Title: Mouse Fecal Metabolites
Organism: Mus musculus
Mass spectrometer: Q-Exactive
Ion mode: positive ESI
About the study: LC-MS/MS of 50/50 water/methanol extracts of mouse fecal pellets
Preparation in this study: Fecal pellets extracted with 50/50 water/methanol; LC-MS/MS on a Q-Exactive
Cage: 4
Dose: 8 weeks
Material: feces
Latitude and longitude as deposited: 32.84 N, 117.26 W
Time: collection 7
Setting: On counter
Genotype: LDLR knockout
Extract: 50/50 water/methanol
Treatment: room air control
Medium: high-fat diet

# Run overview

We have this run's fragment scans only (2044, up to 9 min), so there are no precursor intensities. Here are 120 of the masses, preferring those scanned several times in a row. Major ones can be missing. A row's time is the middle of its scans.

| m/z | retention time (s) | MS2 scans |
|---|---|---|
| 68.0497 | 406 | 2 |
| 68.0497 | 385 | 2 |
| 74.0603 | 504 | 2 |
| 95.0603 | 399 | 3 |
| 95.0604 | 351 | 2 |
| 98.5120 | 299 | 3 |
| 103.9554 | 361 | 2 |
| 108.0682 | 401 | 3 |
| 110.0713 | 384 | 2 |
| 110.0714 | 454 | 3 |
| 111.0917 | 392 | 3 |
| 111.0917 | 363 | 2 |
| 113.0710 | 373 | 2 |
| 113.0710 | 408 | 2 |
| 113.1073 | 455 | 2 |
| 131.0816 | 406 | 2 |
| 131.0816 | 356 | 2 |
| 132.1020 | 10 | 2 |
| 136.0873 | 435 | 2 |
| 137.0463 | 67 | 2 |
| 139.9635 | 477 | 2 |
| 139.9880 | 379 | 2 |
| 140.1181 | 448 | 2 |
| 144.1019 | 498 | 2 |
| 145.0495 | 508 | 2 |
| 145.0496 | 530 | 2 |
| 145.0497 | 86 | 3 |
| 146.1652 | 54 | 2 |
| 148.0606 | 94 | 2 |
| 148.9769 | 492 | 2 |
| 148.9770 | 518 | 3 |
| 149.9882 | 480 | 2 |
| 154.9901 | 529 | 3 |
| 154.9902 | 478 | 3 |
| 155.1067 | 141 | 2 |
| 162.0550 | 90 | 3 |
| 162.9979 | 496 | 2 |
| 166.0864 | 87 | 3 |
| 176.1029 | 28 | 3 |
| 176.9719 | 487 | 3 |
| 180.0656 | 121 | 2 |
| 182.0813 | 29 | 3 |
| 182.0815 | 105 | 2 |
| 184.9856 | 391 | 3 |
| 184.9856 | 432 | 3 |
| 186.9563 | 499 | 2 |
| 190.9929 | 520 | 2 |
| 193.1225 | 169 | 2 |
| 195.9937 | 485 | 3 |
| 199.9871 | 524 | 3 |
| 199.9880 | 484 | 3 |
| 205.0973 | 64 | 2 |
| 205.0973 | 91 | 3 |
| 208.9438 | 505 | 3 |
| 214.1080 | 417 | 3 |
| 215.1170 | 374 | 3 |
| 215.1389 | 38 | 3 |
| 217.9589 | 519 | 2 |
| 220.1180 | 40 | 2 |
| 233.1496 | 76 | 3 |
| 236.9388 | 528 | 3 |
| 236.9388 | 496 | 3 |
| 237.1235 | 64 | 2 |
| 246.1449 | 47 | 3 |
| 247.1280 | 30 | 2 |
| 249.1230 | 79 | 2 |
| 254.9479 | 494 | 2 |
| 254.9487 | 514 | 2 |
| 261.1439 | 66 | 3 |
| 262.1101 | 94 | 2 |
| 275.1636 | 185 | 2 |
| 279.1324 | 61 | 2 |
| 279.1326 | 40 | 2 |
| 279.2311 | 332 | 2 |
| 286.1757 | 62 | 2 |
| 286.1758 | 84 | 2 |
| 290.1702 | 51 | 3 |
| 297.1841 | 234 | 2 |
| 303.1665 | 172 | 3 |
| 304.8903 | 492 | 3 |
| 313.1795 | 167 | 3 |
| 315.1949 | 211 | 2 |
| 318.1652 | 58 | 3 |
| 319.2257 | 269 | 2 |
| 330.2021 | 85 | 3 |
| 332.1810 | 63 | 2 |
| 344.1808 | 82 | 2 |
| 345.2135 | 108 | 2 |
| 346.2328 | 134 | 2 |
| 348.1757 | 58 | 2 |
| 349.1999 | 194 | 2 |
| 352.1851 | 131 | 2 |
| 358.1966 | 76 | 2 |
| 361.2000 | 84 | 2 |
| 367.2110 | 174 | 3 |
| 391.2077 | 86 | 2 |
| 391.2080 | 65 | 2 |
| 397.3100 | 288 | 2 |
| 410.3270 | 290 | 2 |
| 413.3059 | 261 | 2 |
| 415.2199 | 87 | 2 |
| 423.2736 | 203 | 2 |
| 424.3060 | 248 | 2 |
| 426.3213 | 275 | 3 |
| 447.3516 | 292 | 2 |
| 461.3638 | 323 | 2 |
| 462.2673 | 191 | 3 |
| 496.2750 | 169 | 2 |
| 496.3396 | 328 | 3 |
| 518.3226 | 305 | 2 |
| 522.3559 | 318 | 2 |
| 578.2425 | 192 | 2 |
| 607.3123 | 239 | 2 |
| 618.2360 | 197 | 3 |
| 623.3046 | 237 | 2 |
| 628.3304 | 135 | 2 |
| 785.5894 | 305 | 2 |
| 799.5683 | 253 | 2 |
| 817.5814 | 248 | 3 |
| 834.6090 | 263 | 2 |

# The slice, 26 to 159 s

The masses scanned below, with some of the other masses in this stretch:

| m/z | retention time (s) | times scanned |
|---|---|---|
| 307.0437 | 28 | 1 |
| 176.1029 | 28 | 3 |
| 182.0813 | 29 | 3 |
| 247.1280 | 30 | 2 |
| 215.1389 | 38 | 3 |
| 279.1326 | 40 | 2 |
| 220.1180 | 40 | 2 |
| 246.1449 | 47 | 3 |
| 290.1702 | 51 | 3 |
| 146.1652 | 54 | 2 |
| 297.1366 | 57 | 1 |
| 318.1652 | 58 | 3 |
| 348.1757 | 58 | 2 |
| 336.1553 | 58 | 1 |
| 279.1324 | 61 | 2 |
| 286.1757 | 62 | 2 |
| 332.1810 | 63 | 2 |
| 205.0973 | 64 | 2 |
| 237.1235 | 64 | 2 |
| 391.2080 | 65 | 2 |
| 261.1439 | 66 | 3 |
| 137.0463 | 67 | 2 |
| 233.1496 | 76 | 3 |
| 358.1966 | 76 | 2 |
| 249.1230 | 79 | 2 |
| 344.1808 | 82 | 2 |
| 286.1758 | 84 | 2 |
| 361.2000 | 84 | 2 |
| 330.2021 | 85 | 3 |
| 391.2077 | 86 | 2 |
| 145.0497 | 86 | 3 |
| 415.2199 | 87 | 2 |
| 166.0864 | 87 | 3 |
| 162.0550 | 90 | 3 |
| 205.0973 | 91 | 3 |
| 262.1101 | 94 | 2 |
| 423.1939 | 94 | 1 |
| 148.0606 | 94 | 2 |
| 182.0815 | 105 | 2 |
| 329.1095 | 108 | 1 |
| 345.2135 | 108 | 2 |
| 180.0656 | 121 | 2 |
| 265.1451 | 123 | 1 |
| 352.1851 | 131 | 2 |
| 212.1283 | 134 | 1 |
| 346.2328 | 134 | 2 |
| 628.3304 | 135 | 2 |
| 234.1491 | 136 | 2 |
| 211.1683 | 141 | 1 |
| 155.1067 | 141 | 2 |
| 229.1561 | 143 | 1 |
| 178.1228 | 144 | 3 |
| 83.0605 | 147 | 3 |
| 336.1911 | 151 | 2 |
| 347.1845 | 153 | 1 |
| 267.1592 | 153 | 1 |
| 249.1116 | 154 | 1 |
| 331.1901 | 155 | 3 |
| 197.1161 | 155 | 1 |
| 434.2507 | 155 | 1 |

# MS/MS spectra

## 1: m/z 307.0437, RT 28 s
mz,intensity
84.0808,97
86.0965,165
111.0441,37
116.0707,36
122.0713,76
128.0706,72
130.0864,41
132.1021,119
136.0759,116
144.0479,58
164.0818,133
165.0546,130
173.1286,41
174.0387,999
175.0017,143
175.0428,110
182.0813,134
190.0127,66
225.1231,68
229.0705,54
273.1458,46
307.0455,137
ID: Precursor loses C5H8O4 to 175.0017. Low-mass fragments fit 86.0965 C5H12N+, 84.0808 C5H10N+. Commonly read as 86.0965 (leucine or isoleucine immonium), though other structures fit.

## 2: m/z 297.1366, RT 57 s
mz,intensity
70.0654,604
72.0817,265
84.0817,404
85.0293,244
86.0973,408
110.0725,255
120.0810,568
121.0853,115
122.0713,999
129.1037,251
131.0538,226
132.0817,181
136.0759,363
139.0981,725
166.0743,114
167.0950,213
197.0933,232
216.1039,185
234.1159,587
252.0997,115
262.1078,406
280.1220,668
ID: Low-mass fragments fit 132.0817 C9H10N+, 120.0810 C8H10N+, 86.0973 C5H12N+, 85.0293 C4H5O2+, 84.0817 C5H10N+, 72.0817 C4H10N+, 70.0654 C4H8N+. Commonly read as 120.0810 (phenylalanine immonium), 86.0973 (leucine or isoleucine immonium), 84.0817 (lysine or pipecolate immonium), though other structures fit.

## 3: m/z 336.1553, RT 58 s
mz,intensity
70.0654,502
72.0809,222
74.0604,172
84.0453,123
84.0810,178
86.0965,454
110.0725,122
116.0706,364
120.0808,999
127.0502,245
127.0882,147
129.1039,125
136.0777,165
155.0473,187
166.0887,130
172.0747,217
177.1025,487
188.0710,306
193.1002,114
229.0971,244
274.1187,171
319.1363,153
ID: Best ion formula, uncertain: C14H23N3NaO5+. This ion alone may not settle the call. Confidence 0.62.
Fragment ions: 70.0654 C4H8N+; 72.0809 C4H10N+; 74.0604 C3H8NO+; 84.0453 C4H6NO+; 84.0810 C5H10N+; 86.0965 C5H12N+; 116.0706 C5H10NO2+; 120.0808 C8H10N+; 127.0502 C5H7N2O2+; 155.0473 C9H8NaO+ (C5H15N3O4 lost); 177.1025 C10H13N2O+ (C4H10NNaO4 lost); 188.0710 C11H10NO2+; 229.0971 C13H13N2O2+

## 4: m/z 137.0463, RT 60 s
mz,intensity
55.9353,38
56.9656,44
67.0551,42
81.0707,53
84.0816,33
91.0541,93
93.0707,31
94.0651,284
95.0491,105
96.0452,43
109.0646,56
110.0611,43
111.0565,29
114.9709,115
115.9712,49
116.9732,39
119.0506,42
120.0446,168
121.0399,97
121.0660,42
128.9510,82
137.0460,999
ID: Best ion formula, uncertain: C5H5N4O+. A better scan would help confirm this.

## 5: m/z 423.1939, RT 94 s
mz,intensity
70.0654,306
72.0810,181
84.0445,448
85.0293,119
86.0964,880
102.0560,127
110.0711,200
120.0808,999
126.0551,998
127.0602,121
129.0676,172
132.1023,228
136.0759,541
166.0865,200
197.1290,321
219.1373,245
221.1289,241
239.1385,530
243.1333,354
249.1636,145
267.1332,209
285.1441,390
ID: Precursor loses C6H12O6 to 243.1333. Low-mass fragments fit 120.0808 C8H10N+, 102.0560 C4H8NO2+, 86.0964 C5H12N+, 85.0293 C4H5O2+, 84.0445 C4H6NO+, 72.0810 C4H10N+, 70.0654 C4H8N+. Commonly read as 120.0808 (phenylalanine immonium), 86.0964 (leucine or isoleucine immonium), 84.0445 (glutamate or glutamine fragment), though other structures fit. Tentative formulas, best first: C21H31N2O5S+, score 0.36; C24H27N2O5+, score 0.12.

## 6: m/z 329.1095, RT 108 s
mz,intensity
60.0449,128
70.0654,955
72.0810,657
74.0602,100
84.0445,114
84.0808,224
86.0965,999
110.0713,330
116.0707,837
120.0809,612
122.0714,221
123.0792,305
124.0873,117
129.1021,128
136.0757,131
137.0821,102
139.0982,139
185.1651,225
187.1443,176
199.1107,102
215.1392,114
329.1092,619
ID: Low-mass fragments fit 120.0809 C8H10N+, 116.0707 C5H10NO2+, 86.0965 C5H12N+, 84.0808 C5H10N+, 84.0445 C4H6NO+, 74.0602 C3H8NO+, 72.0810 C4H10N+, 70.0654 C4H8N+, 60.0449 C2H6NO+. Commonly read as 120.0809 (phenylalanine immonium), 86.0965 (leucine or isoleucine immonium), 84.0808 (lysine or pipecolate immonium), though other structures fit.

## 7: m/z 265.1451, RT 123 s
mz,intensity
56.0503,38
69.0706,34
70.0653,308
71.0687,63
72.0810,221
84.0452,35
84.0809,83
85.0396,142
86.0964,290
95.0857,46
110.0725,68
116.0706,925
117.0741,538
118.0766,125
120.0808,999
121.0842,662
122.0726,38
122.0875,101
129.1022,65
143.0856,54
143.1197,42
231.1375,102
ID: Low-mass fragments fit 143.0856 C11H11+, 120.0808 C8H10N+, 86.0964 C5H12N+, 84.0809 C5H10N+, 72.0810 C4H10N+, 70.0653 C4H8N+. Commonly read as 120.0808 (phenylalanine immonium), 86.0964 (leucine or isoleucine immonium), 70.0653 (proline immonium), though other structures fit.

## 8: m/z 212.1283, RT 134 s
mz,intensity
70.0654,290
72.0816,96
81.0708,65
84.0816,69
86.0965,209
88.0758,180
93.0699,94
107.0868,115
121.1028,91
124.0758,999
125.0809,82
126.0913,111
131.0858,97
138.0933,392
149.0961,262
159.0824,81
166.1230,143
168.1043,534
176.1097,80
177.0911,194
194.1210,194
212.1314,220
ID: Ion C11H18NO3+, likely [M+H]+ of C11H17NO3; structure open. Confidence 0.76.
Fragment ions: 70.0654 C4H8N+ (C7H10O3 lost); 72.0816 C4H10N+ (C7H8O3 lost); 81.0708 C6H9+ (C5H9NO3 lost); 84.0816 C5H10N+ (C6H8O3 lost); 86.0965 C5H12N+ (C6H6O3 lost); 88.0758 C4H10NO+ (C7H8O2 lost); 93.0699 C7H9+ (C4H9NO3 lost); 107.0868 C8H11+ (C3H7NO3 lost); 124.0758 C7H10NO+ (C4H8O2 lost); 126.0913 C7H12NO+ (C4H6O2 lost); 131.0858 C10H11+; 149.0961 C10H13O+ (CH5NO2 lost); 166.1230 C10H16NO+ (CH2O2 lost); 177.0911 C11H13O2+ (H2O + NH3 lost)

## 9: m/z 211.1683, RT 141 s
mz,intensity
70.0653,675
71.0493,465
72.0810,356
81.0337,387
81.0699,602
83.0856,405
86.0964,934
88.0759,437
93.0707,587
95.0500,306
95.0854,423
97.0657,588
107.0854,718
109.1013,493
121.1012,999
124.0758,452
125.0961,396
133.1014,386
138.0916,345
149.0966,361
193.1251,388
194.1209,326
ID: Low-mass fragments fit 121.1012 C9H13+, 109.1013 C8H13+, 107.0854 C8H11+, 97.0657 C6H9O+, 95.0854 C7H11+, 95.0500 C6H7O+, 93.0707 C7H9+, 83.0856 C6H11+, 81.0699 C6H9+.

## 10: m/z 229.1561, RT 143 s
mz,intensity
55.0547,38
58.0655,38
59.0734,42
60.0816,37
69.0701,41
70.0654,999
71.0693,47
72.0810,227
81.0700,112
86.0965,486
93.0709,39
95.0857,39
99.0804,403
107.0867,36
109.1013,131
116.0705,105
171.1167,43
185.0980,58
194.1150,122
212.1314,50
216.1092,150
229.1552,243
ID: Best ion formula, uncertain: C11H21N2O3+. Confidence 0.57. Class: Carboxylic acids and derivatives.
Fragment ions: 69.0701 C5H9+ (C6H12N2O3 lost); 70.0654 C4H8N+ (C7H13NO3 lost); 72.0810 C4H10N+ (C7H11NO3 lost); 81.0700 C6H9+ (C5H12N2O3 lost); 86.0965 C5H12N+ (C6H9NO3 lost); 99.0804 C6H11O+ (C5H10N2O2 lost); 109.1013 C8H13+ (C3H8N2O3 lost); 116.0705 C5H10NO2+ (C6H11NO lost); 229.1552 C11H21N2O3+ (precursor)

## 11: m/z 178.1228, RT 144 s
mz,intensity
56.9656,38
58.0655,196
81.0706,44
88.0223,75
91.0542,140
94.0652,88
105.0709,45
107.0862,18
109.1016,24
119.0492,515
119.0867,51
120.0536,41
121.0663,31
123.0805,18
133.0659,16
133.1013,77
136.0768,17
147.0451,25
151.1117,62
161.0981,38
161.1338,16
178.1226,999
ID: Ion formula C11H16NO+; adduct and structure open. Confidence 1.00.
Fragment ions: 58.0655 C3H8N+ (C8H8O lost); 81.0706 C6H9+ (C5H7NO lost); 91.0542 C7H7+ (C4H9NO lost); 94.0652 C6H8N+ (C5H8O lost); 105.0709 C8H9+ (C3H7NO lost); 109.1016 C8H13+ (C3H3NO lost); 119.0492 C8H7O+ (C3H9N lost); 119.0867 C9H11+ (C2H5NO lost); 133.1013 C10H13+ (CH3NO lost); 151.1117 C10H15O+ (HCN lost); 178.1226 C11H16NO+ (precursor)
Ranked candidates for C11H16NO [M]+: (2-formylphenyl)methyl-trimethylazanium, C[N+](C)(C)Cc1ccccc1C=O (16%); trimethyl(phenacyl)azanium, C[N+](C)(C)CC(=O)c1ccccc1 (9%); (3-formylphenyl)methyl-trimethylazanium, C[N+](C)(C)Cc1cccc(C=O)c1 (6%); none of these (69%)

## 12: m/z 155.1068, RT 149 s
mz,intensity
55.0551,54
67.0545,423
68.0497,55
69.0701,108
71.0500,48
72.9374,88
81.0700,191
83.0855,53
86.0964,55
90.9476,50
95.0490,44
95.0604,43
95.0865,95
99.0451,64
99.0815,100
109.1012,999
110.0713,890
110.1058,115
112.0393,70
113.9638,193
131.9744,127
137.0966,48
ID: Ion C9H15O2+, likely [M+H]+ of C9H14O2; structure open. Confidence 0.85.
Fragment ions: 55.0551 C4H7+ (C5H8O2 lost); 67.0545 C5H7+ (C4H8O2 lost); 69.0701 C5H9+ (C4H6O2 lost); 71.0500 C4H7O+ (C5H8O lost); 81.0700 C6H9+ (C3H6O2 lost); 83.0855 C6H11+ (C3H4O2 lost); 95.0490 C6H7O+ (C3H8O lost); 95.0865 C7H11+ (C2H4O2 lost); 99.0451 C5H7O2+ (C4H8 lost); 99.0815 C6H11O+ (C3H4O lost); 109.1012 C8H13+ (CH2O2 lost); 137.0966 C9H13O+ (H2O lost)

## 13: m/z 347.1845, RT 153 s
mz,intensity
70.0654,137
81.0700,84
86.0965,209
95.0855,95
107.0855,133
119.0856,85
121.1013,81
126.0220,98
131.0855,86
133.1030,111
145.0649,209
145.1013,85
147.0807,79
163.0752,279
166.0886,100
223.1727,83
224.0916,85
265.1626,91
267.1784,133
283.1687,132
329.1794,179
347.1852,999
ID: Precursor loses CH2O2 + H2O to 283.1687. Low-mass fragments fit 145.1013 C11H13+, 131.0855 C10H11+, 121.1013 C9H13+, 119.0856 C9H11+, 107.0855 C8H11+, 95.0855 C7H11+, 86.0965 C5H12N+, 81.0700 C6H9+, 70.0654 C4H8N+. Commonly read as 86.0965 (leucine or isoleucine immonium), 70.0654 (proline immonium), though other structures fit.

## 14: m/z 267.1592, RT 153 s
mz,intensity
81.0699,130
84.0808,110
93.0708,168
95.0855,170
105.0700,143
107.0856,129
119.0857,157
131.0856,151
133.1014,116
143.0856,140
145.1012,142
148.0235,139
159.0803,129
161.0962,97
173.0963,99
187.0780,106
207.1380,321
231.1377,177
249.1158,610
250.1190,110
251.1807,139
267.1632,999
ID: Precursor loses 2 H2O to 231.1377, C2H4O2 to 207.1380. Low-mass fragments fit 145.1012 C11H13+, 133.1014 C10H13+, 131.0856 C10H11+, 119.0857 C9H11+, 107.0856 C8H11+, 105.0700 C8H9+, 95.0855 C7H11+, 93.0708 C7H9+, 84.0808 C5H10N+, 81.0699 C6H9+. Commonly read as 84.0808 (lysine or pipecolate immonium), though other structures fit.

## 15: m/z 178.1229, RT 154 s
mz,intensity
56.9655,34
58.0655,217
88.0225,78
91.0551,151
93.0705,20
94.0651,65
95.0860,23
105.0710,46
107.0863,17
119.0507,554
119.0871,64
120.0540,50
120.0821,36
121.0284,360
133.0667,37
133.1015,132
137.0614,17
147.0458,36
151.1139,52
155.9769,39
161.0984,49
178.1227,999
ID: Ion formula C11H16NO+; adduct and structure open. A better scan would help confirm this.

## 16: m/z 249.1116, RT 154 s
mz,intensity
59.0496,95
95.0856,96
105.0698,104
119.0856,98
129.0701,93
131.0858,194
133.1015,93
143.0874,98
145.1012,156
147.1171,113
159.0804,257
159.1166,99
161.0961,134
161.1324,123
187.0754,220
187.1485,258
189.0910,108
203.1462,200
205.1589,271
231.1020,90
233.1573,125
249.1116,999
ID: Precursor loses H2O to 231.1020, C2H4O2 to 189.0910. Low-mass fragments fit 161.1324 C12H17+, 159.1166 C12H15+, 147.1171 C11H15+, 145.1012 C11H13+, 133.1015 C10H13+, 131.0858 C10H11+, 129.0701 C10H9+, 119.0856 C9H11+, 105.0698 C8H9+, 95.0856 C7H11+, 59.0496 C3H7O+.

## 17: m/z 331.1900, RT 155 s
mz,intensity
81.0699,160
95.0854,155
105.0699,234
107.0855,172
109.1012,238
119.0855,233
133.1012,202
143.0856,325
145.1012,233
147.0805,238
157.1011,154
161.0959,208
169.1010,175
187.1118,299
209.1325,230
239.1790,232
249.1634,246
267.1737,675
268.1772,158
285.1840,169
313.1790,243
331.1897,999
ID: Precursor loses H2O to 313.1790, CH2O2 to 285.1840, CH2O2 + H2O to 267.1737. Low-mass fragments fit 169.1010 C13H13+, 157.1011 C12H13+, 145.1012 C11H13+, 143.0856 C11H11+, 133.1012 C10H13+, 119.0855 C9H11+, 109.1012 C8H13+, 107.0855 C8H11+, 105.0699 C8H9+, 95.0854 C7H11+, 81.0699 C6H9+.

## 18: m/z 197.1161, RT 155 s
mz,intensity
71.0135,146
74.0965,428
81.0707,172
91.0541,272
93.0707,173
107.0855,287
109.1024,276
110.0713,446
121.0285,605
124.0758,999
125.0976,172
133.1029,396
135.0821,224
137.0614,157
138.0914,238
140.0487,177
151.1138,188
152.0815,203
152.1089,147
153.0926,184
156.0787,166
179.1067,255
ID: Ion formula C11H17O3+; adduct and structure open. A better scan would help confirm this. Much of the strong signal is not assigned to this ion.

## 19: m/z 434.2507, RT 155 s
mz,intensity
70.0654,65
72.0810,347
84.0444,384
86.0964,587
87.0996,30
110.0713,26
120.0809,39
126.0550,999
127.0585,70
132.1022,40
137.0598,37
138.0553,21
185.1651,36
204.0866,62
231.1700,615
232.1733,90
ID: Ion C19H36N3O8+, likely [M+H]+ of C19H35N3O8; structure open. Confidence 0.88.
Fragment ions: 70.0654 C4H8N+; 72.0810 C4H10N+; 84.0444 C4H6NO+; 86.0964 C5H12N+; 126.0550 C6H8NO2+; 204.0866 C8H14NO5+; 231.1700 C11H23N2O3+

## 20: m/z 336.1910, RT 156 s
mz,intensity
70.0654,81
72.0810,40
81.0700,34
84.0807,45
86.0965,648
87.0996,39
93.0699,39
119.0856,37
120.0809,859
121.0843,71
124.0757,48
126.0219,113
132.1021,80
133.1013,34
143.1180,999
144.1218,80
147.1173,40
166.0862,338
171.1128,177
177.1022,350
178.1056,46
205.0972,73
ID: [M+H]+ of C17H25N3O4; a weak lead is Gly-Leu-Phe, CC(C)CC(NC(=O)CN)C(=O)NC(Cc1ccccc1)C(=O)O or something close to it. Confidence 0.52.
Fragment ions: 70.0654 C4H8N+; 84.0807 C5H10N+; 86.0965 C5H12N+; 120.0809 C8H10N+; 124.0757 C7H10NO+; 132.1021 C6H14NO2+; 143.1180 C7H15N2O+ (C10H11NO3 lost); 147.1173 C11H15+ (C6H11N3O4 lost); 166.0862 C9H12NO2+ (C8H14N2O2 lost); 171.1128 C8H15N2O2+ (C9H11NO2 lost); 177.1022 C10H13N2O+ (C7H13NO3 lost); 205.0972 C11H13N2O2+ (C6H13NO2 lost)
Ranked candidates for C17H25N3O4 [M+H]+: Gly-Leu-Phe, CC(C)CC(NC(=O)CN)C(=O)NC(Cc1ccccc1)C(=O)O (29%); Gly-Phe-Leu, CC(C)CC(NC(=O)C(Cc1ccccc1)NC(=O)CN)C(=O)O (5%); Gly-Phe-Ile, CCC(C)C(NC(=O)C(Cc1ccccc1)NC(=O)CN)C(=O)O (5%); Gly-Ile-Phe, CCC(C)C(NC(=O)CN)C(=O)NC(Cc1ccccc1)C(=O)O (5%); none of these (56%)

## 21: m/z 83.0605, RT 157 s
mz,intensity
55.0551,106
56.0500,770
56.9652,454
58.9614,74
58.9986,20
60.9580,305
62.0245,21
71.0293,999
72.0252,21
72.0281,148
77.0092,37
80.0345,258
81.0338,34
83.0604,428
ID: Ion formula C4H7N2+; adduct and structure open. A better scan would help confirm this. Much of the strong signal is not assigned to this ion.

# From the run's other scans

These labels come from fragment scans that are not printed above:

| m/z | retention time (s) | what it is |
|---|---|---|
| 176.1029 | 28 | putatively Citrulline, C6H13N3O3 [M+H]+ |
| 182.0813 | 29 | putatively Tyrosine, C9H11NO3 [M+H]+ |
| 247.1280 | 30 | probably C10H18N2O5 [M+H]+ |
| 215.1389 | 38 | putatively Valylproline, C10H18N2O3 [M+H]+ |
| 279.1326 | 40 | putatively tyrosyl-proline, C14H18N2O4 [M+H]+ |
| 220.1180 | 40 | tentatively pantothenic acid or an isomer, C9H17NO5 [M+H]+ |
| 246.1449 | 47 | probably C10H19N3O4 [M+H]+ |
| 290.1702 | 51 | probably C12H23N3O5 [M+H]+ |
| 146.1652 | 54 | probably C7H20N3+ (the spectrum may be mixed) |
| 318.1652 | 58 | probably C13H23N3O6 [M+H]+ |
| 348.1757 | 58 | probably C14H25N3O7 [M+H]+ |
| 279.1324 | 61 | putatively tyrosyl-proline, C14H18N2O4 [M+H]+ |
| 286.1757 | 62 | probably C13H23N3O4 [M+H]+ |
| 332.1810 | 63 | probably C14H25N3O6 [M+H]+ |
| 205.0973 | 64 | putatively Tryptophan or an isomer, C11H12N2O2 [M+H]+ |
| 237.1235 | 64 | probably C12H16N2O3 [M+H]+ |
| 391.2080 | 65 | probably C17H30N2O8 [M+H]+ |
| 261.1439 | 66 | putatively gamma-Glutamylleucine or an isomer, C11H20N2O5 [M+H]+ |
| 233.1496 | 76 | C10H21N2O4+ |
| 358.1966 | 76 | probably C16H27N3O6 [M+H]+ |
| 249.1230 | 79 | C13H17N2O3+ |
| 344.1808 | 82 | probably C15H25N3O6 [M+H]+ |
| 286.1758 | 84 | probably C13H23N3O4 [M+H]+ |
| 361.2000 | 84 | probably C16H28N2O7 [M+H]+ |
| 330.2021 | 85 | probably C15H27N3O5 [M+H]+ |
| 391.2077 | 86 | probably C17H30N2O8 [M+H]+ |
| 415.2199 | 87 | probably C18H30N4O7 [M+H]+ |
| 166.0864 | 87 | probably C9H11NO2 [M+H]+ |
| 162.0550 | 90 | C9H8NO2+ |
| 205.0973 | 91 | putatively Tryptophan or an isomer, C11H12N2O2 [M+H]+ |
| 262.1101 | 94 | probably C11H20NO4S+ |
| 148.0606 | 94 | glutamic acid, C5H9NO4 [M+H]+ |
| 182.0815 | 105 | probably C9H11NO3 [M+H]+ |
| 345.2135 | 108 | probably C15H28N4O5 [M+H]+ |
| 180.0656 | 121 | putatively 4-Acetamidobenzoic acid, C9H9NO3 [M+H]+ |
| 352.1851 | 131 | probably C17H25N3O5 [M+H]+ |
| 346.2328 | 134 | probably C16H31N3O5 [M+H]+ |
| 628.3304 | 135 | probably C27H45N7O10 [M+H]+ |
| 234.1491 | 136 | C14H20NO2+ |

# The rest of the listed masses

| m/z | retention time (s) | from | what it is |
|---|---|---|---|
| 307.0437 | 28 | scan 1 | unknown |
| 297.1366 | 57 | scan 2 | unknown |
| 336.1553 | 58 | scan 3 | tentatively C14H23N3NaO5+ |
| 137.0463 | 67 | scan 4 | tentatively C5H5N4O+ |
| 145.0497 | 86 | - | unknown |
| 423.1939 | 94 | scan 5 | unknown |
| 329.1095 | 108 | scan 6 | unknown |
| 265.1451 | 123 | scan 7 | unknown |
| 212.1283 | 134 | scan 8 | probably C11H17NO3 [M+H]+ |
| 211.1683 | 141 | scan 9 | unknown |
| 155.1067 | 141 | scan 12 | probably C9H14O2 [M+H]+ |
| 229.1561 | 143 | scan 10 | tentatively C11H21N2O3+ |
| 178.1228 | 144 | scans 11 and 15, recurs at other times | C11H16NO+ (perhaps background, or a peak's tail) |
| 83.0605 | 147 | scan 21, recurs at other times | probably C4H7N2+ (the spectrum may be mixed) (perhaps background, or a peak's tail) |
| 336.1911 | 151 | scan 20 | tentatively Gly-Leu-Phe or an isomer, C17H25N3O4 [M+H]+ |
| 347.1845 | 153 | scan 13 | unknown |
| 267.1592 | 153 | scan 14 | unknown |
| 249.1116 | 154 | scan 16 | unknown |
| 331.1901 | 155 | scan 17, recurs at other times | unknown (perhaps background, or a peak's tail) |
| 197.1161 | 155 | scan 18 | probably C11H17O3+ (the spectrum may be mixed) |
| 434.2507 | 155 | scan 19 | probably C19H35N3O8 [M+H]+ |